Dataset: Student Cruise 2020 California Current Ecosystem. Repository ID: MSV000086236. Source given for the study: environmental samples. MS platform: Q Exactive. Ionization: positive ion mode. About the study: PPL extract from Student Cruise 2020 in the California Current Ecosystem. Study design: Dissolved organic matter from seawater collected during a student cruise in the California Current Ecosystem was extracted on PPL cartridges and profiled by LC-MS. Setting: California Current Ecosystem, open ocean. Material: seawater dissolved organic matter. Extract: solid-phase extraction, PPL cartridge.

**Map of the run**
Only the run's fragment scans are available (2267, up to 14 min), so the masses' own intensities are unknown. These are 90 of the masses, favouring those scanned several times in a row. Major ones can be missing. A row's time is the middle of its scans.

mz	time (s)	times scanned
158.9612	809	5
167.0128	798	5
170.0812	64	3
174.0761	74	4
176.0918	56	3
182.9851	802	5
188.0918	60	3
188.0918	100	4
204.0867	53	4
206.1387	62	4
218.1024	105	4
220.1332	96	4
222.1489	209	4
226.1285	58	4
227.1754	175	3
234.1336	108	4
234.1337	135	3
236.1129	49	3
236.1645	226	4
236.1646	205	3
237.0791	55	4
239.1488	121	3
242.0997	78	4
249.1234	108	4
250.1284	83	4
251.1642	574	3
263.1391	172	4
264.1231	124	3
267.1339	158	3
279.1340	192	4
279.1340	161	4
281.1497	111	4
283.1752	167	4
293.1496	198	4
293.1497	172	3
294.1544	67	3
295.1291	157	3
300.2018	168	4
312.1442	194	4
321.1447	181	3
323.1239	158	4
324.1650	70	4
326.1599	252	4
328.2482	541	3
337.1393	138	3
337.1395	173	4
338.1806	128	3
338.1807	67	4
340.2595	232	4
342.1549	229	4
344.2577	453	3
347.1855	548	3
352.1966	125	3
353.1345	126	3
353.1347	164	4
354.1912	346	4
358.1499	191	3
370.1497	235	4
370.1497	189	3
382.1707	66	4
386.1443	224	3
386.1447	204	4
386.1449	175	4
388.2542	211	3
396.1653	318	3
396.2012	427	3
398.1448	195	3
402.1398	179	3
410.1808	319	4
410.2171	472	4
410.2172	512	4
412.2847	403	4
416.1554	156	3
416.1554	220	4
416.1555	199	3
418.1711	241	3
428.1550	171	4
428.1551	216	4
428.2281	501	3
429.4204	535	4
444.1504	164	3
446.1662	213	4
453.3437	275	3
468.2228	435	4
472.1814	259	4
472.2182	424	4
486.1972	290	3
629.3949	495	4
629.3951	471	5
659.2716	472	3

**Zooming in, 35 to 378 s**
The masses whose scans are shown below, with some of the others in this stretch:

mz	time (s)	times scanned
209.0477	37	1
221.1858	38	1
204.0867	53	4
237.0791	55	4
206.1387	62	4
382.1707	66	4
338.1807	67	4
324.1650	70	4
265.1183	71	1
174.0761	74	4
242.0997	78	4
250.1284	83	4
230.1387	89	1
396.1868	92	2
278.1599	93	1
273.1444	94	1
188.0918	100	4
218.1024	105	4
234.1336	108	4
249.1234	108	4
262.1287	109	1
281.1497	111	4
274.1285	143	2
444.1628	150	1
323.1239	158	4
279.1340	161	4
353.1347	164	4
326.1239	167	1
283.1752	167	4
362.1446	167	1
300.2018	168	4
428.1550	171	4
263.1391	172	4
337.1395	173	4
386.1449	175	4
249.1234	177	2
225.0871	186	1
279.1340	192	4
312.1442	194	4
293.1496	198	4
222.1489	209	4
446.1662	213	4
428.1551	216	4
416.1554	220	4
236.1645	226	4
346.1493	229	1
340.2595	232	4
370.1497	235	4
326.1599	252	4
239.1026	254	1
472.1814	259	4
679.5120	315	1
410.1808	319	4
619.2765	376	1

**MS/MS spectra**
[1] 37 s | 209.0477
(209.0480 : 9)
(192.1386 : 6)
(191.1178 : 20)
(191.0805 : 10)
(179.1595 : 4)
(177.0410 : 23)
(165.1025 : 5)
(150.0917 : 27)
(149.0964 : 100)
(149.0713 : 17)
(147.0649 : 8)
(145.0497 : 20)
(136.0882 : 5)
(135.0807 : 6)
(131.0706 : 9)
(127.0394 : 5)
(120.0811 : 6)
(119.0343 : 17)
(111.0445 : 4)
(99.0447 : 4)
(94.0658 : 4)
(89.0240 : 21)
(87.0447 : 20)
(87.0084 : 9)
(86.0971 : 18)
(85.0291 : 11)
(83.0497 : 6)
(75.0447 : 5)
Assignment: Small ions: 131.0706 C6H11O3+, 120.0811 C8H10N+, 119.0343 C4H7O4+, 89.0240 C3H5O3+, 87.0447 C4H7O2+, 87.0084 C3H3O3+, 85.0291 C4H5O2+, 83.0497 C5H7O+, 75.0447 C3H7O2+.

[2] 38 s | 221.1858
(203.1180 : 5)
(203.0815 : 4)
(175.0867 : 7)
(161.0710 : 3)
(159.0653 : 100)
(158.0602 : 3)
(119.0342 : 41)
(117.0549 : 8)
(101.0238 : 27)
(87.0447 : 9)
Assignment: No annotation.

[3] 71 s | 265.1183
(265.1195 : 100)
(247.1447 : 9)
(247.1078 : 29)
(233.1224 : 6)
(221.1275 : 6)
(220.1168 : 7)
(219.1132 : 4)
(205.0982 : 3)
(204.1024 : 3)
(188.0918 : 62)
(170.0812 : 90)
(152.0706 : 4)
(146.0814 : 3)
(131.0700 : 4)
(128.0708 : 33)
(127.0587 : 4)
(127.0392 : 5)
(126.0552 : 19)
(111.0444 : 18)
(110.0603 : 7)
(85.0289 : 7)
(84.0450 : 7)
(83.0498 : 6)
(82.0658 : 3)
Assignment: C13H17N2O4+; most likely C13H16N2O4 as [M+H]+. No structure assigned.
Peak formulas, by exact mass: 83.0498 C5H7O+; 84.0450 C4H6NO+; 85.0289 C4H5O2+; 110.0603 C6H8NO+; 111.0444 C6H7O2+; 126.0552 C6H8NO2+; 127.0392 C6H7O3+; 128.0708 C6H10NO2+; 131.0700 C6H11O3+; 152.0706 C8H10NO2+; 170.0812 C8H12NO3+; 188.0918 C8H14NO4+; 219.1132 C12H15N2O2+; 247.1078 C13H15N2O3+; 265.1195 precursor

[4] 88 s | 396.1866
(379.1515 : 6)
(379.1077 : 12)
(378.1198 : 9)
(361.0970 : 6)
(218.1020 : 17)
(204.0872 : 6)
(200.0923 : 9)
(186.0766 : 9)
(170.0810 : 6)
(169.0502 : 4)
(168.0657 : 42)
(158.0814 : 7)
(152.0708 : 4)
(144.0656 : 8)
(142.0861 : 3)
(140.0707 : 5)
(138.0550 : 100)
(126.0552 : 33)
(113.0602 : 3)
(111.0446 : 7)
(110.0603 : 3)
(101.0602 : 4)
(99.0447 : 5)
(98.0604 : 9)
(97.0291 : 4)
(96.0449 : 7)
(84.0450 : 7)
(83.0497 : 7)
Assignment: [M+H]+ of C16H29NO10; a weak lead is COC1OC(C)C(OC2OC(CO)C(O)C(OC)C2NC(C)=O)C(O)C1O or something close to it. Likely class: Organooxygen compounds.
Peak formulas, by exact mass: 83.0497 C5H7O+; 84.0450 C4H6NO+; 96.0449 C5H6NO+; 97.0291 C5H5O2+; 98.0604 C5H8NO+; 99.0447 C5H7O2+; 111.0446 C6H7O2+; 126.0552 C6H8NO2+; 138.0550 C7H8NO2+; 140.0707 C7H10NO2+; 144.0656 C6H10NO3+; 158.0814 C7H12NO3+; 168.0657 C8H10NO3+; 170.0810 C8H12NO3+; 186.0766 C8H12NO4+; 200.0923 C9H14NO4+; 204.0872 C8H14NO5+

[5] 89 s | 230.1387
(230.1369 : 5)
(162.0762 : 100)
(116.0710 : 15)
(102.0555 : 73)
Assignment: C11H20NO4+; most likely C11H19NO4 as [M+H]+. No structure assigned. Likely class: Carboxylic acids and derivatives.
Peak formulas, by exact mass: 102.0555 C4H8NO2+; 116.0710 C5H10NO2+; 162.0762 C6H12NO4+; 230.1369 precursor

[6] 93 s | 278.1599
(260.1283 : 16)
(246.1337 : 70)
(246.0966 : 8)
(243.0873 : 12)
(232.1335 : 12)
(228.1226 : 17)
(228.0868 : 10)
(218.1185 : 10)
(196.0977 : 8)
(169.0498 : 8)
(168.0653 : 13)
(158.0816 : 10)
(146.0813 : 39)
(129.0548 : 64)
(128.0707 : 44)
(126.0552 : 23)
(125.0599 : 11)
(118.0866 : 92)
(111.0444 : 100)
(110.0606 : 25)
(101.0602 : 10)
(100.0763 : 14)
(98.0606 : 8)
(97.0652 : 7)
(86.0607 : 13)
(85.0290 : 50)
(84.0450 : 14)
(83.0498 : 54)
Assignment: C12H24NO6+; most likely C12H23NO6 as [M+H]+. No structure assigned.
Peak formulas, by exact mass: 83.0498 C5H7O+; 84.0450 C4H6NO+; 85.0290 C4H5O2+; 86.0607 C4H8NO+; 97.0652 C6H9O+; 98.0606 C5H8NO+; 100.0763 C5H10NO+; 101.0602 C5H9O2+; 110.0606 C6H8NO+; 111.0444 C6H7O2+; 118.0866 C5H12NO2+; 125.0599 C7H9O2+; 126.0552 C6H8NO2+; 128.0707 C6H10NO2+; 129.0548 C6H9O3+; 146.0813 C6H12NO3+; 158.0816 C7H12NO3+; 196.0977 C10H14NO3+; 246.1337 C11H20NO5+

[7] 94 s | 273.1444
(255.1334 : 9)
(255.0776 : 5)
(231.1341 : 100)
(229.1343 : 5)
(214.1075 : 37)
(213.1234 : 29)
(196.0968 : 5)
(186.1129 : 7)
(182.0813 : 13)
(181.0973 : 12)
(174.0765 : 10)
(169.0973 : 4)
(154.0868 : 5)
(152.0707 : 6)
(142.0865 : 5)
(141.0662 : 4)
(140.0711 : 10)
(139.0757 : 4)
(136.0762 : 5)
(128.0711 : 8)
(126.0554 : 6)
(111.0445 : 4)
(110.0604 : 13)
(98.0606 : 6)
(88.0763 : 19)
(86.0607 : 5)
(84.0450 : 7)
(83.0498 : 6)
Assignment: The ion is C12H21N2O5+.
Peak formulas, by exact mass: 83.0498 C5H7O+; 84.0450 C4H6NO+; 86.0607 C4H8NO+; 88.0763 C4H10NO+; 98.0606 C5H8NO+; 110.0604 C6H8NO+; 111.0445 C6H7O2+; 126.0554 C6H8NO2+; 128.0711 C6H10NO2+; 136.0762 C8H10NO+; 140.0711 C7H10NO2+; 141.0662 C6H9N2O2+; 142.0865 C7H12NO2+; 152.0707 C8H10NO2+; 154.0868 C8H12NO2+; 169.0973 C8H13N2O2+; 174.0765 C7H12NO4+; 181.0973 C9H13N2O2+; 182.0813 C9H12NO3+; 186.1129 C9H16NO3+; 196.0968 C10H14NO3+; 213.1234 C10H17N2O3+; 214.1075 C10H16NO4+; 231.1341 C10H19N2O4+

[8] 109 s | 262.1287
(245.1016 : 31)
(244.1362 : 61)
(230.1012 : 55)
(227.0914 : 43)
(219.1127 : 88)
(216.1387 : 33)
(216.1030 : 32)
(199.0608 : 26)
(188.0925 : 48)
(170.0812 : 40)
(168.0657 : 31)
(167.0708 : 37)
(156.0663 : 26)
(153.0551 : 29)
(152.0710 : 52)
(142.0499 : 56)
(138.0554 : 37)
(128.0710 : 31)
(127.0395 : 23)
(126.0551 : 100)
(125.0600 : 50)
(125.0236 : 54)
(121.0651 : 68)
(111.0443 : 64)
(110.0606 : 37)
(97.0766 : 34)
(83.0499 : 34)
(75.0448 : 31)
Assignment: Ion formula probably C11H20NO6+.
Peak formulas, by exact mass: 75.0448 C3H7O2+; 83.0499 C5H7O+; 110.0606 C6H8NO+; 111.0443 C6H7O2+; 121.0651 C8H9O+; 125.0236 C6H5O3+; 125.0600 C7H9O2+; 126.0551 C6H8NO2+; 127.0395 C6H7O3+; 128.0710 C6H10NO2+; 138.0554 C7H8NO2+; 142.0499 C6H8NO3+; 152.0710 C8H10NO2+; 153.0551 C8H9O3+; 156.0663 C7H10NO3+; 167.0708 C9H11O3+; 168.0657 C8H10NO3+; 170.0812 C8H12NO3+; 188.0925 C8H14NO4+; 199.0608 C9H11O5+; 227.0914 C11H15O5+

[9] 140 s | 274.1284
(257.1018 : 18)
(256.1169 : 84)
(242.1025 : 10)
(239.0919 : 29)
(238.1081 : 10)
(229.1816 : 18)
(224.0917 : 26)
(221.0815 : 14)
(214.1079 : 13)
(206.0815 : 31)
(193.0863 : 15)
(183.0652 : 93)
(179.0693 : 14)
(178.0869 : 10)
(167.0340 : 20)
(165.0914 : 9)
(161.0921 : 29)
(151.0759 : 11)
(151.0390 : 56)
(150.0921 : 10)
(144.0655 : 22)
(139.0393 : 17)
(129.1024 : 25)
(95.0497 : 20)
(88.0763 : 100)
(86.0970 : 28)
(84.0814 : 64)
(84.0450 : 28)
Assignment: The ion is C12H20NO6+.
Peak formulas, by exact mass: 84.0450 C4H6NO+; 84.0814 C5H10N+; 86.0970 C5H12N+; 88.0763 C4H10NO+; 95.0497 C6H7O+; 139.0393 C7H7O3+; 144.0655 C6H10NO3+; 150.0921 C9H12NO+; 151.0759 C9H11O2+; 165.0914 C10H13O2+; 178.0869 C10H12NO2+; 183.0652 C9H11O4+; 193.0863 C11H13O3+; 206.0815 C11H12NO3+; 214.1079 C10H16NO4+; 221.0815 C12H13O4+; 224.0917 C11H14NO4+; 238.1081 C12H16NO4+; 239.0919 C12H15O5+; 242.1025 C11H16NO5+

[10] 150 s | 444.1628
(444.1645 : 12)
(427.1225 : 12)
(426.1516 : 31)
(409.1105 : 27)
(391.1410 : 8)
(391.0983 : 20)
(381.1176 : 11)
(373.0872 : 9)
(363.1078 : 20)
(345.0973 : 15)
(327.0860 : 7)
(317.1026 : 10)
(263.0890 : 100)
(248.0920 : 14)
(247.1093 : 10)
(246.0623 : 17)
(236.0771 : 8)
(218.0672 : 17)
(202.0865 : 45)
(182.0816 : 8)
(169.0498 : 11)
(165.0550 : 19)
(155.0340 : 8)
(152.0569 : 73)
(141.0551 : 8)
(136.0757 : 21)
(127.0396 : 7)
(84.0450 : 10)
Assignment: C19H22N7O6+; most likely C19H21N7O6 as [M+H]+. No structure assigned. Likely class: Carboxylic acids and derivatives.
Peak formulas, by exact mass: 84.0450 C4H6NO+; 127.0396 C6H7O3+; 136.0757 C8H10NO+; 141.0551 C7H9O3+; 155.0340 C7H7O4+; 165.0550 C9H9O3+; 169.0498 C8H9O4+; 182.0816 C9H12NO3+; 202.0865 C12H12NO2+; 246.0623 C10H8N5O3+; 247.1093 C13H15N2O3+; 248.0920 C13H14NO4+; 263.0890 C10H11N6O3+; 363.1078 C17H13N7O3+•; 444.1645 precursor

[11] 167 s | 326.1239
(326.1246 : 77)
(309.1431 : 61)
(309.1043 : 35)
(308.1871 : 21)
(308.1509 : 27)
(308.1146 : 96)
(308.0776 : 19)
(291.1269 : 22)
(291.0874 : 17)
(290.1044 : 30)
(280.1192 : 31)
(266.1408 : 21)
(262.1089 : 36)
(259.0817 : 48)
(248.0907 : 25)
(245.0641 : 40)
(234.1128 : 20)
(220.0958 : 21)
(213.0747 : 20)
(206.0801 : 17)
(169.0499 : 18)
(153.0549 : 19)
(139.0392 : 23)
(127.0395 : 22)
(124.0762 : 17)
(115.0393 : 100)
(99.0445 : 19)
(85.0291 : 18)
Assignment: C15H20NO7+; most likely C15H19NO7 as [M+H]+. No structure assigned.
Peak formulas, by exact mass: 85.0291 C4H5O2+; 99.0445 C5H7O2+; 115.0393 C5H7O3+; 124.0762 C7H10NO+; 127.0395 C6H7O3+; 139.0392 C7H7O3+; 153.0549 C8H9O3+; 169.0499 C8H9O4+; 234.1128 C13H16NO3+; 259.0817 C11H15O7+; 262.1089 C14H16NO4+; 280.1192 C14H18NO5+; 291.0874 C15H15O6+; 308.1146 C15H18NO6+; 326.1246 precursor
Candidates for C15H19NO7 [M+H]+, with the chance of each: O=C(O)CCCC(NC(Cc1ccc(O)cc1)C(=O)O)C(=O)O (0.16); none of these (0.84)

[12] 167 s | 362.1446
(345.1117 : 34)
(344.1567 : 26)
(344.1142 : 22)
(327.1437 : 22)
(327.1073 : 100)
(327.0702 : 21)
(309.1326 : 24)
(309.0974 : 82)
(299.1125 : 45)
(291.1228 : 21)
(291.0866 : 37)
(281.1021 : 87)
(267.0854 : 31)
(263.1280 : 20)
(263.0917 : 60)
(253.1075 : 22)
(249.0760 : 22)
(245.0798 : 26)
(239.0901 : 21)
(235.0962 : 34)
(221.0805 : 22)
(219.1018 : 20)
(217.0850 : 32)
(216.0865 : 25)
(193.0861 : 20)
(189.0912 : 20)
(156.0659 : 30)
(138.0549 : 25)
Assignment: The ion is C15H24NO9+.
Peak formulas, by exact mass: 156.0659 C7H10NO3+; 189.0912 C12H13O2+; 193.0861 C11H13O3+; 216.0865 C9H14NO5+; 219.1018 C13H15O3+; 249.0760 C13H13O5+; 253.1075 C13H17O5+; 263.0917 C14H15O5+; 281.1021 C14H17O6+; 291.0866 C15H15O6+; 309.0974 C15H17O7+

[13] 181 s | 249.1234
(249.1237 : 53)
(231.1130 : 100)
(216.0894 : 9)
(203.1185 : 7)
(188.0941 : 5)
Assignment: C13H17N2O3+; most likely C13H16N2O3 as [M+H]+. No structure assigned.
Peak formulas, by exact mass: 203.1185 C12H15N2O+; 231.1130 C13H15N2O2+; 249.1237 precursor
Candidates for C13H16N2O3 [M+H]+, with the chance of each: Cc1c(N)c(O)c2c(C)c3n(c2c1O)CCC3O (0.05); Cc1c(CO)c2c(n1C)C(=O)C=C(N(C)C)C2=O (0.05); CC1=C(N2CC2)C(=O)C(CCO)=C(N2CC2)C1=O (0.03); none of these (0.87)

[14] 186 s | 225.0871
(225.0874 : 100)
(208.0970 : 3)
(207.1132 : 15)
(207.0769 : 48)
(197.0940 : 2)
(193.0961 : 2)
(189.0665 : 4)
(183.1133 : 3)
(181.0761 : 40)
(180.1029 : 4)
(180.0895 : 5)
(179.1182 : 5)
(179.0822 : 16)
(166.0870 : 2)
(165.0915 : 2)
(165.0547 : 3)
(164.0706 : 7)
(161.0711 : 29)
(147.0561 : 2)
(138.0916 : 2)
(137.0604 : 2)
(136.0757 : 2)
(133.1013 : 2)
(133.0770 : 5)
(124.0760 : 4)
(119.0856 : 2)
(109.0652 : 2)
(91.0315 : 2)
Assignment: C10H13N2O4+; most likely C10H12N2O4 as [M+H]+. No structure assigned.
Peak formulas, by exact mass: 124.0760 C7H10NO+; 133.0770 C8H9N2+; 138.0916 C8H12NO+; 147.0561 C8H7N2O+; 161.0711 C9H9N2O+; 164.0706 C9H10NO2+; 165.0547 C9H9O3+; 179.0822 C9H11N2O2+; 180.0895 C9H12N2O2+•; 189.0665 C10H9N2O2+; 207.0769 C10H11N2O3+; 225.0874 precursor

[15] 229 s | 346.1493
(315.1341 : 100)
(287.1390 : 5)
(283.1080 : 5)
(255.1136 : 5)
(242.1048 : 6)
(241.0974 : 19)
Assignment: The ion is C15H24NO8+. A better scan would help confirm this.

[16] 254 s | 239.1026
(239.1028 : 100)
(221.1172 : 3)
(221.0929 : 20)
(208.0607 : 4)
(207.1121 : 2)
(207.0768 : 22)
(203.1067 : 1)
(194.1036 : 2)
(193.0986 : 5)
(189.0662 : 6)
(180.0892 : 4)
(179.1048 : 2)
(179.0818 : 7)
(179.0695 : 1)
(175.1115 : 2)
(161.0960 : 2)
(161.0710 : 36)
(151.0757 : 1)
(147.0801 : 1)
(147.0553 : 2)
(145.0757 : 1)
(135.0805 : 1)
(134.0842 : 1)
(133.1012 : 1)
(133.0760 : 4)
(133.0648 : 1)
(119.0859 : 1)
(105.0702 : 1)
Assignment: C11H15N2O4+; most likely C11H14N2O4 as [M+H]+. No structure assigned.
Peak formulas, by exact mass: 119.0859 C9H11+; 133.0760 C8H9N2+; 145.0757 C9H9N2+; 147.0553 C8H7N2O+; 161.0710 C9H9N2O+; 179.0818 C9H11N2O2+; 180.0892 C9H12N2O2+•; 189.0662 C10H9N2O2+; 193.0986 C10H13N2O2+; 207.0768 C10H11N2O3+; 208.0607 C10H10NO4+; 221.0929 C11H13N2O3+; 239.1028 precursor
Candidates for C11H14N2O4 [M+H]+, with the chance of each: 3-[5-(3-methoxy-3-oxopropyl)pyrazin-2-yl]propanoic acid, COC(=O)CCc1cnc(CCC(=O)O)cn1 (0.17); none of these (0.83)

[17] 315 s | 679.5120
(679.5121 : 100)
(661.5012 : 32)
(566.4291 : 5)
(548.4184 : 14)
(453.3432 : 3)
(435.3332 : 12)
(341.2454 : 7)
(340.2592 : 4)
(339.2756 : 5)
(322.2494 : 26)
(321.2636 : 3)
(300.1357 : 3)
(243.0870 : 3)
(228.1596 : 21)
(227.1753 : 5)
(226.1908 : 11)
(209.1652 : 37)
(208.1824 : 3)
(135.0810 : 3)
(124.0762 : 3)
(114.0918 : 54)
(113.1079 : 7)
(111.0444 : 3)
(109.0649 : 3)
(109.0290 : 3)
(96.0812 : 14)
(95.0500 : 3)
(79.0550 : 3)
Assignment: The ion is C36H67N6O6+.
Peak formulas, by exact mass: 79.0550 C6H7+; 95.0500 C6H7O+; 96.0812 C6H10N+; 109.0290 C6H5O2+; 109.0649 C7H9O+; 111.0444 C6H7O2+; 113.1079 C6H13N2+; 114.0918 C6H12NO+; 124.0762 C7H10NO+; 135.0810 C9H11O+; 208.1824 C12H22N3+; 209.1652 C12H21N2O+; 227.1753 C12H23N2O2+; 228.1596 C12H22NO3+; 243.0870 C11H15O6+; 300.1357 C16H18N3O3+; 322.2494 C18H32N3O2+; 548.4184 C30H54N5O4+; 566.4291 C30H56N5O5+; 679.5121 precursor

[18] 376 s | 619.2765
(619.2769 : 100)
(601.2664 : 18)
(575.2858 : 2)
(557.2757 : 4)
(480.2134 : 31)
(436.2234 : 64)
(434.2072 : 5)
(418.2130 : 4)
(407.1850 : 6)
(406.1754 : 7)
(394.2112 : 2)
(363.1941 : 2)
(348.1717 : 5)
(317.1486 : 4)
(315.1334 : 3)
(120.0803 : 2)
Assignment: C33H39N4O8+; most likely C33H38N4O8 as [M+H]+. No structure assigned. Likely class: Tetrapyrroles and derivatives.
Peak formulas, by exact mass: 348.1717 C21H22N3O2+; 406.1754 C20H26N2O7+•; 407.1850 C23H25N3O4+•; 418.2130 C25H28N3O3+; 436.2234 C25H30N3O4+; 480.2134 C26H30N3O6+; 601.2664 C33H37N4O7+; 619.2769 precursor

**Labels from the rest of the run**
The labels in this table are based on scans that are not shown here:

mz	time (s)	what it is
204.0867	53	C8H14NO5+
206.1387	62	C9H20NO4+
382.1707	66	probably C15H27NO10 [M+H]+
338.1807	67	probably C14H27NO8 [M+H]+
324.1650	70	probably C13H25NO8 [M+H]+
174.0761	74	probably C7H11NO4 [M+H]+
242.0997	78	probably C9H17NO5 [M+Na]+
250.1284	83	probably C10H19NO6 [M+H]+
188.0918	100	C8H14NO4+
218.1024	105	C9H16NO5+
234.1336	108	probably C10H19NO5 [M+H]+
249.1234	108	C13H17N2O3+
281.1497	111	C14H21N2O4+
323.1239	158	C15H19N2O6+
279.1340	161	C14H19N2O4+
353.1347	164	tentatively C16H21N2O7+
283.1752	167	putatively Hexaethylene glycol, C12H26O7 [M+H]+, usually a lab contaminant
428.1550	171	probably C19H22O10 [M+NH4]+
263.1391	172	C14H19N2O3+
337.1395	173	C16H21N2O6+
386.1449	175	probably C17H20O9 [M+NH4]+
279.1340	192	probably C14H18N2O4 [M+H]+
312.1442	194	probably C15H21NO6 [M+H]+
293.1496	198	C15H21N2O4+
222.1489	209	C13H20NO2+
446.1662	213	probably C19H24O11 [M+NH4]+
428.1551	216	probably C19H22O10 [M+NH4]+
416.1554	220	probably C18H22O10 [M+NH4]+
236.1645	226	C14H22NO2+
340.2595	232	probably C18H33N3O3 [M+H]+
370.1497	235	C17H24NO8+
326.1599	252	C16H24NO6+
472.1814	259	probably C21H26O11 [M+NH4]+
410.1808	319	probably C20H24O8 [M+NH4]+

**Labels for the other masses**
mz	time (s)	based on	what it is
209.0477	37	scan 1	unknown
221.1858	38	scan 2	unknown
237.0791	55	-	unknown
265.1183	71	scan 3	probably C13H16N2O4 [M+H]+
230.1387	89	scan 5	probably C11H19NO4 [M+H]+
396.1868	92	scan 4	tentatively COC1OC(C)C(OC2OC(CO)C(O)C(OC)C2NC(C)=O)C(O)C1O or an isomer, C16H29NO10 [M+H]+
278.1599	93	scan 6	probably C12H23NO6 [M+H]+
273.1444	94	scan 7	C12H21N2O5+
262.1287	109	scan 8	tentatively C11H20NO6+
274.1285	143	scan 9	C12H20NO6+
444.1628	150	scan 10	probably C19H21N7O6 [M+H]+
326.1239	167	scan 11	probably C15H19NO7 [M+H]+
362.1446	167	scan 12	C15H24NO9+
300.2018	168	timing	probably [M+NH4]+ of the molecule that gives 283.1752 (putatively Hexaethylene glycol), usually a lab contaminant
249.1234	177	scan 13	probably C13H16N2O3 [M+H]+
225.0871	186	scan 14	probably C10H12N2O4 [M+H]+
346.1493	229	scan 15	probably C15H24NO8+
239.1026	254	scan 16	probably C11H14N2O4 [M+H]+
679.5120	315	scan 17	C36H67N6O6+
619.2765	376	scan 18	probably C33H38N4O8 [M+H]+

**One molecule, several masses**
- At 167 s, 2 masses probably come from one molecule, putatively Hexaethylene glycol (C12H26O7), usually a lab contaminant: 283.1752 [M+H]+ and 300.2018 [M+NH4]+.